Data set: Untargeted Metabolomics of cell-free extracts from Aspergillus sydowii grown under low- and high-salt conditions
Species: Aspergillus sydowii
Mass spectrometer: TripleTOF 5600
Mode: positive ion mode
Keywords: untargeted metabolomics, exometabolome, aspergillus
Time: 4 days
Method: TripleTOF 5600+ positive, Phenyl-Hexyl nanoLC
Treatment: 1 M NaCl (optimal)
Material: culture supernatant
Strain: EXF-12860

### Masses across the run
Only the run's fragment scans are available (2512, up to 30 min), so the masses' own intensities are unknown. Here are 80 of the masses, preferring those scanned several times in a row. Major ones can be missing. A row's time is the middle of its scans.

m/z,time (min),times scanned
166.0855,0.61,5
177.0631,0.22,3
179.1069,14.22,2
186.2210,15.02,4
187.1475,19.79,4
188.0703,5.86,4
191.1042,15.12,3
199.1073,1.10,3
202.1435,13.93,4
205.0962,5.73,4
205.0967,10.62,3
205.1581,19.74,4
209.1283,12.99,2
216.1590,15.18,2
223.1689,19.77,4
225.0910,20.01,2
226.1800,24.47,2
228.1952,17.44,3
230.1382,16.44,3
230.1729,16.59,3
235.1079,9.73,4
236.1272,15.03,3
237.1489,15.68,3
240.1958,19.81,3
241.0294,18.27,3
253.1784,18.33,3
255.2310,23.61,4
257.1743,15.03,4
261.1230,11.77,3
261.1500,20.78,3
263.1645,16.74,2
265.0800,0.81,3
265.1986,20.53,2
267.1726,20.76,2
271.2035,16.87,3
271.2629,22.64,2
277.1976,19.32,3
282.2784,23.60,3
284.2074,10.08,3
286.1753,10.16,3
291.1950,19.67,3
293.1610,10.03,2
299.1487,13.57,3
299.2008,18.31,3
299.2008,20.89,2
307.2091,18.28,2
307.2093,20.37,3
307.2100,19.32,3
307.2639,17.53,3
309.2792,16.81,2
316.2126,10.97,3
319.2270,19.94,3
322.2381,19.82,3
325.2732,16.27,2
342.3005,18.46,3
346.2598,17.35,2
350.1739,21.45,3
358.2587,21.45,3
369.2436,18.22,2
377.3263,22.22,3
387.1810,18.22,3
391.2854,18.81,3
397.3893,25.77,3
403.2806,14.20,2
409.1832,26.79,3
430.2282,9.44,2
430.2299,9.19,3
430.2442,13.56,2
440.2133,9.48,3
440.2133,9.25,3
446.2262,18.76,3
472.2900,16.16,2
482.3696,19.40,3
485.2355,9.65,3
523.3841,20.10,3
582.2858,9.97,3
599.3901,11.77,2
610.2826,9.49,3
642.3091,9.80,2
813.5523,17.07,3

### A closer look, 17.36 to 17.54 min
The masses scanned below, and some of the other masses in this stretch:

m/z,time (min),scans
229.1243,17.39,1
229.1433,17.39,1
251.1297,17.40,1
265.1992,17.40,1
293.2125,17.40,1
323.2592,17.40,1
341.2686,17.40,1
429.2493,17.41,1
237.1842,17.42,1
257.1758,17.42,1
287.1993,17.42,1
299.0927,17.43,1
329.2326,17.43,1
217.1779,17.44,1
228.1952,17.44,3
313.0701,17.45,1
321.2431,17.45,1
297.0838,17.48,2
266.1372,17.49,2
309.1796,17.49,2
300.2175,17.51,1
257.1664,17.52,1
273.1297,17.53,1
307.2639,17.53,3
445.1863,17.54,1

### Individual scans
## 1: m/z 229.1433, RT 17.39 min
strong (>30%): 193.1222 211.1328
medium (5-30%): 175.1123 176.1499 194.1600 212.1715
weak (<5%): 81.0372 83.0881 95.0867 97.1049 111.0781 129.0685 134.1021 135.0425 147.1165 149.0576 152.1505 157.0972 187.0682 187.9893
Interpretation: C12H21O4+; most likely C12H20O4 as [M+H]+. No structure assigned. Confidence 0.77.
Fragment ions: 175.1123 C12H15O+; 193.1222 C12H17O2+; 211.1328 C12H19O3+

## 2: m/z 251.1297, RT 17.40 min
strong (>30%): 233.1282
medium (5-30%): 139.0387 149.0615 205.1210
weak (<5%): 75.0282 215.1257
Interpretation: C14H19O4+; most likely C14H18O4 as [M+H]+. No structure assigned. Much of the strong signal is not assigned to this ion.

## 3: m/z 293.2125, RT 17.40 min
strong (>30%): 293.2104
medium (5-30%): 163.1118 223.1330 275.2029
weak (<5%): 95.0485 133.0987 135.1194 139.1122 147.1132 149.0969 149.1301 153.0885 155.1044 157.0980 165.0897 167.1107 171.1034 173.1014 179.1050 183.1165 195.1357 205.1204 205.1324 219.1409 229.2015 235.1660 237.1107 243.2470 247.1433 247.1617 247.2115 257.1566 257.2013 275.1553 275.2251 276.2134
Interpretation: Best ion formula, uncertain: C18H29O3+. Confidence 0.83.
Fragment ions: 95.0485 C6H7O+; 139.1122 C9H15O+; 149.0969 C10H13O+; 163.1118 C11H15O+; 165.0897 C10H13O2+; 171.1034 C9H15O3+; 223.1330 C13H19O3+; 275.2029 C18H27O2+; 293.2104 C18H29O3+ precursor
Possible structures for C18H28O3 [M+H]+ (probability): 13% FA 18:4+1O, CCC=CCC1C(=O)C=CC1CCCCCCCC(=O)O; 87% none of these

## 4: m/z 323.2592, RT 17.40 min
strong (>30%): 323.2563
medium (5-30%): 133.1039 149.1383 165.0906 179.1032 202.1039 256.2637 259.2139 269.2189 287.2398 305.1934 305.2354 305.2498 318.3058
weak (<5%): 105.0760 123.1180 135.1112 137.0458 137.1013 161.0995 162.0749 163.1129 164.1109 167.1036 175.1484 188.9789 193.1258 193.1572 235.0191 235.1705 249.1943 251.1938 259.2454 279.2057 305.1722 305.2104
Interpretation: Best ion formula, uncertain: C20H35O3+.

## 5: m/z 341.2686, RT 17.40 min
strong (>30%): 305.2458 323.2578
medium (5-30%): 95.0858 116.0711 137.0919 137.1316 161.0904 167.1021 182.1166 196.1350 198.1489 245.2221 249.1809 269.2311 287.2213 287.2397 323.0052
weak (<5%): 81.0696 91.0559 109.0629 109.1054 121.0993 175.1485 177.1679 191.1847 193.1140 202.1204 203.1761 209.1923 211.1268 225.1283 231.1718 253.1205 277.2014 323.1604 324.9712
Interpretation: C20H37O4+; most likely C20H36O4 as [M+H]+. No structure assigned. Confidence 0.72.
Fragment ions: 95.0858 C7H11+; 137.1316 C10H17+; 175.1485 C13H19+; 287.2213 C16H31O4+; 287.2397 C20H31O+; 305.2458 C20H33O2+; 323.2578 C20H35O3+

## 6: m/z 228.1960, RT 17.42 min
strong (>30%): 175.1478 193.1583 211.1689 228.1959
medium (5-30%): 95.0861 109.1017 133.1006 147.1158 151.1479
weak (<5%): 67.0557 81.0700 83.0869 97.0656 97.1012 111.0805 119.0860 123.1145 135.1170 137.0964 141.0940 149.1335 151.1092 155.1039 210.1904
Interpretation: Ion formula C13H26NO2+; adduct and structure open. Confidence 1.00.
Fragment ions: 81.0700 C6H9+; 83.0869 C6H11+; 95.0861 C7H11+; 97.1012 C7H13+; 109.1017 C8H13+; 119.0860 C9H11+; 133.1006 C10H13+; 147.1158 C11H15+; 149.1335 C11H17+; 151.1479 C11H19+; 175.1478 C13H19+; 193.1583 C13H21O+; 211.1689 C13H23O2+; 228.1959 C13H26NO2+ precursor

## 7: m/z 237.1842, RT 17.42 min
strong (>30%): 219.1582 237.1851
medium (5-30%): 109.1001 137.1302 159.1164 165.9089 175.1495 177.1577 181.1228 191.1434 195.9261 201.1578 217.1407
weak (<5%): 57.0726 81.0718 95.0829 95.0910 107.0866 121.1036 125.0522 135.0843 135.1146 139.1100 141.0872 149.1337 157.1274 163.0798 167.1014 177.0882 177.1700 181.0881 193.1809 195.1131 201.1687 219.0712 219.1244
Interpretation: Best ion formula, uncertain: C15H25O2+.

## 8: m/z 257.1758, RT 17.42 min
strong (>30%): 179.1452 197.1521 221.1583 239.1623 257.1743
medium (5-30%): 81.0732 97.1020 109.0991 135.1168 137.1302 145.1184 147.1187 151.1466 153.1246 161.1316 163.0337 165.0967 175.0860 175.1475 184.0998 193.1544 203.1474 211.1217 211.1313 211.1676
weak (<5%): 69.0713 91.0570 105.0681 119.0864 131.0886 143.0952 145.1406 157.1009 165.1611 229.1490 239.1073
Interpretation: Best ion formula, uncertain: C14H25O4+. Confidence 0.59.
Fragment ions: 97.1020 C7H13+; 119.0864 C9H11+; 135.1168 C10H15+; 161.1316 C12H17+; 175.1475 C13H19+; 197.1521 C12H21O2+; 211.1313 C12H19O3+; 211.1676 C13H23O2+; 239.1623 C14H23O3+; 257.1743 C14H25O4+ precursor
Possible structures for C14H24O4 [M+H]+ (probability): 10% CCC1CCC23OOC(C)(CCC2C1)OC3OC; 4% CC=C1CC(CC)(CCCC)OOC1CC(=O)O; 86% none of these

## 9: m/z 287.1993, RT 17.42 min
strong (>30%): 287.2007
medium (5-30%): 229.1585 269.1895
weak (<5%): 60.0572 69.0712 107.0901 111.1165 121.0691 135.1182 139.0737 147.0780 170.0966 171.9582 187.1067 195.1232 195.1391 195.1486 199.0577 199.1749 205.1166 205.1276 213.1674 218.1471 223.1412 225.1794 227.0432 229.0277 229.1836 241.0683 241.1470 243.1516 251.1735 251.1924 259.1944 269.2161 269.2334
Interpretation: Best ion formula, uncertain: C19H27O2+. Confidence 0.86.
Fragment ions: 69.0712 C5H9+; 111.1165 C8H15+; 135.1182 C10H15+; 195.1391 C12H19O2+; 229.1585 C16H21O+; 269.1895 C19H25O+; 287.2007 C19H27O2+ precursor
Possible structures for C19H26O2 [M+H]+ (probability): 7% androst-5-ene-3,17-dione, CC12CCC3C(CC=C4CC(=O)CCC43C)C1CCC2=O; 4% Methyldienolone, CC1(O)CCC2C3CCC4=CC(=O)CCC4=C3CCC21C; 89% none of these

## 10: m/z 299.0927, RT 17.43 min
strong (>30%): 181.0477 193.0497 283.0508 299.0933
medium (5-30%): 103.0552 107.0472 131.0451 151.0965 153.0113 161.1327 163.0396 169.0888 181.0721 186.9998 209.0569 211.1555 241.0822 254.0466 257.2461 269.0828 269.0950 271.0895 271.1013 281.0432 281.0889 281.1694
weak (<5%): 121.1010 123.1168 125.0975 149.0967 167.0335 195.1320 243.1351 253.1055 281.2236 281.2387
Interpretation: Best ion formula, uncertain: C17H15O5+. Much of the strong signal is not assigned to this ion.

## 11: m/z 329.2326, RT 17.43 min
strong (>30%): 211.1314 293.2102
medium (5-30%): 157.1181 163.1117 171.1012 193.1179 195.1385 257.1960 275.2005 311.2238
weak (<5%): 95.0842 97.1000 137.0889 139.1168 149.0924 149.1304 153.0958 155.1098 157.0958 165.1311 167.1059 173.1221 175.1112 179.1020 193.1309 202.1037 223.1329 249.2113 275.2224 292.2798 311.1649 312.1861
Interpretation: C18H33O5+; most likely C18H32O5 as [M+H]+. No structure assigned. Confidence 0.85.
Fragment ions: 163.1117 C11H15O+; 171.1012 C9H15O3+; 195.1385 C12H19O2+; 211.1314 C12H19O3+; 275.2005 C18H27O2+; 275.2224 C15H31O4+; 293.2102 C18H29O3+; 311.2238 C18H31O4+

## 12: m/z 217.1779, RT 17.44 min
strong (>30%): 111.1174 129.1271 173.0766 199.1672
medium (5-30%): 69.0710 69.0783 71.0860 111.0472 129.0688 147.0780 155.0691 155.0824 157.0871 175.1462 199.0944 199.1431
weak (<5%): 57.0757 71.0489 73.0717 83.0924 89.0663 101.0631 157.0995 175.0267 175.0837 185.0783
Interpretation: C12H25O3+; most likely C12H24O3 as [M+H]+. No structure assigned.

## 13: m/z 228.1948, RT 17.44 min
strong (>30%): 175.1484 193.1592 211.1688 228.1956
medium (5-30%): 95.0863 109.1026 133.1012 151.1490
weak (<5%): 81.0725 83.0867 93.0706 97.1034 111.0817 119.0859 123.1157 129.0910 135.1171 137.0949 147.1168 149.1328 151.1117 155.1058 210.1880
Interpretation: Ion formula C13H26NO2+; adduct and structure open. Confidence 1.00. Likely class: Fatty Acyls.
Fragment ions: 83.0867 C6H11+; 95.0863 C7H11+; 109.1026 C8H13+; 119.0859 C9H11+; 133.1012 C10H13+; 135.1171 C10H15+; 147.1168 C11H15+; 149.1328 C11H17+; 151.1490 C11H19+; 175.1484 C13H19+; 193.1592 C13H21O+; 211.1688 C13H23O2+; 228.1956 C13H26NO2+ precursor

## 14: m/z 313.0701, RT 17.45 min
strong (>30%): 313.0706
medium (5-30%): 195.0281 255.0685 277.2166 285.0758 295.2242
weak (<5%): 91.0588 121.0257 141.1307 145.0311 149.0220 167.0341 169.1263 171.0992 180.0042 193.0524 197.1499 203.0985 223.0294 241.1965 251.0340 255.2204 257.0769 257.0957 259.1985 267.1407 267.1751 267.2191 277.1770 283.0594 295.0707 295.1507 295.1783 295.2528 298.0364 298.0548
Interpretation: Best ion formula, uncertain: C17H13O6+.

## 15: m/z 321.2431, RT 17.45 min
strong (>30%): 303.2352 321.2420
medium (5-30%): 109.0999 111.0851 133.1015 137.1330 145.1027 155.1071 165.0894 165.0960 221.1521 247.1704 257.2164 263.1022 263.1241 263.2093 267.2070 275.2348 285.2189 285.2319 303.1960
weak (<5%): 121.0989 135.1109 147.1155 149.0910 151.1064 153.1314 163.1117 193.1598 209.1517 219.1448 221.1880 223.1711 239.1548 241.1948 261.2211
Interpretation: Ion formula C20H33O3+; adduct and structure open. Confidence 0.99.
Fragment ions: 109.0999 C8H13+; 133.1015 C10H13+; 137.1330 C10H17+; 145.1027 C11H13+; 147.1155 C11H15+; 155.1071 C9H15O2+; 163.1117 C11H15O+; 193.1598 C13H21O+; 209.1517 C13H21O2+; 221.1521 C14H21O2+; 221.1880 C15H25O+; 223.1711 C14H23O2+; 241.1948 C18H25+; 247.1704 C16H23O2+; 261.2211 C18H29O+; 275.2348 C19H31O+; 285.2189 C20H29O+; 303.2352 C20H31O2+; 321.2420 C20H33O3+ precursor

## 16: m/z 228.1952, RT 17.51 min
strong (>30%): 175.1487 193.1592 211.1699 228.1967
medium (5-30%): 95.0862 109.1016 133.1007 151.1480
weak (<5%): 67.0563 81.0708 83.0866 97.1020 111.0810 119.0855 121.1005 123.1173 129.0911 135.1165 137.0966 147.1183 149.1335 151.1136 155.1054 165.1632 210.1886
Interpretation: Ion formula C13H26NO2+; adduct and structure open. Confidence 1.00. Likely class: Fatty Acyls.
Fragment ions: 81.0708 C6H9+; 83.0866 C6H11+; 95.0862 C7H11+; 97.1020 C7H13+; 109.1016 C8H13+; 119.0855 C9H11+; 133.1007 C10H13+; 135.1165 C10H15+; 147.1183 C11H15+; 149.1335 C11H17+; 151.1480 C11H19+; 175.1487 C13H19+; 193.1592 C13H21O+; 211.1699 C13H23O2+; 228.1967 C13H26NO2+ precursor

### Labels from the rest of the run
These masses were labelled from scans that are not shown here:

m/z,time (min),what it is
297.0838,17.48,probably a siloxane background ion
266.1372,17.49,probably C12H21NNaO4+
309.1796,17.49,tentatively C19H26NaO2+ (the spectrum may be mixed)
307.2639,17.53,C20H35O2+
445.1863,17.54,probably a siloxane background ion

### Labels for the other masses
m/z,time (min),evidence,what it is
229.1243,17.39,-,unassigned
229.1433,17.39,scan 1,probably C12H20O4 [M+H]+
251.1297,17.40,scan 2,probably C14H18O4 [M+H]+ (the spectrum may be mixed)
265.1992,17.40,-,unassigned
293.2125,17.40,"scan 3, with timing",probably [M+H-2H2O]+ of the molecule that gives 329.2326 (C18H32O5)
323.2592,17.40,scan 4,tentatively C20H35O3+
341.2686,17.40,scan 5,probably C20H36O4 [M+H]+
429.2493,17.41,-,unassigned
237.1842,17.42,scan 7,tentatively C15H25O2+
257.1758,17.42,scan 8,tentatively C14H25O4+
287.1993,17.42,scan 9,tentatively C19H27O2+
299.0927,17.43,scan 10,tentatively C17H15O5+ (the spectrum may be mixed)
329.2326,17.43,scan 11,probably C18H32O5 [M+H]+
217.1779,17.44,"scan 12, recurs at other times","probably C12H24O3 [M+H]+ (perhaps background, or a peak's tail)"
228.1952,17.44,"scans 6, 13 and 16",C13H26NO2+
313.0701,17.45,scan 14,tentatively C17H13O6+
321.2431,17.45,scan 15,C20H33O3+
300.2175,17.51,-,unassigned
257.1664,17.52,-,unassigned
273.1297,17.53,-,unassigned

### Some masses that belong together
- At 17.43 min, 2 masses probably come from one molecule, C18H32O5: 329.2326 [M+H]+ and 293.2125 [M+H-2H2O]+.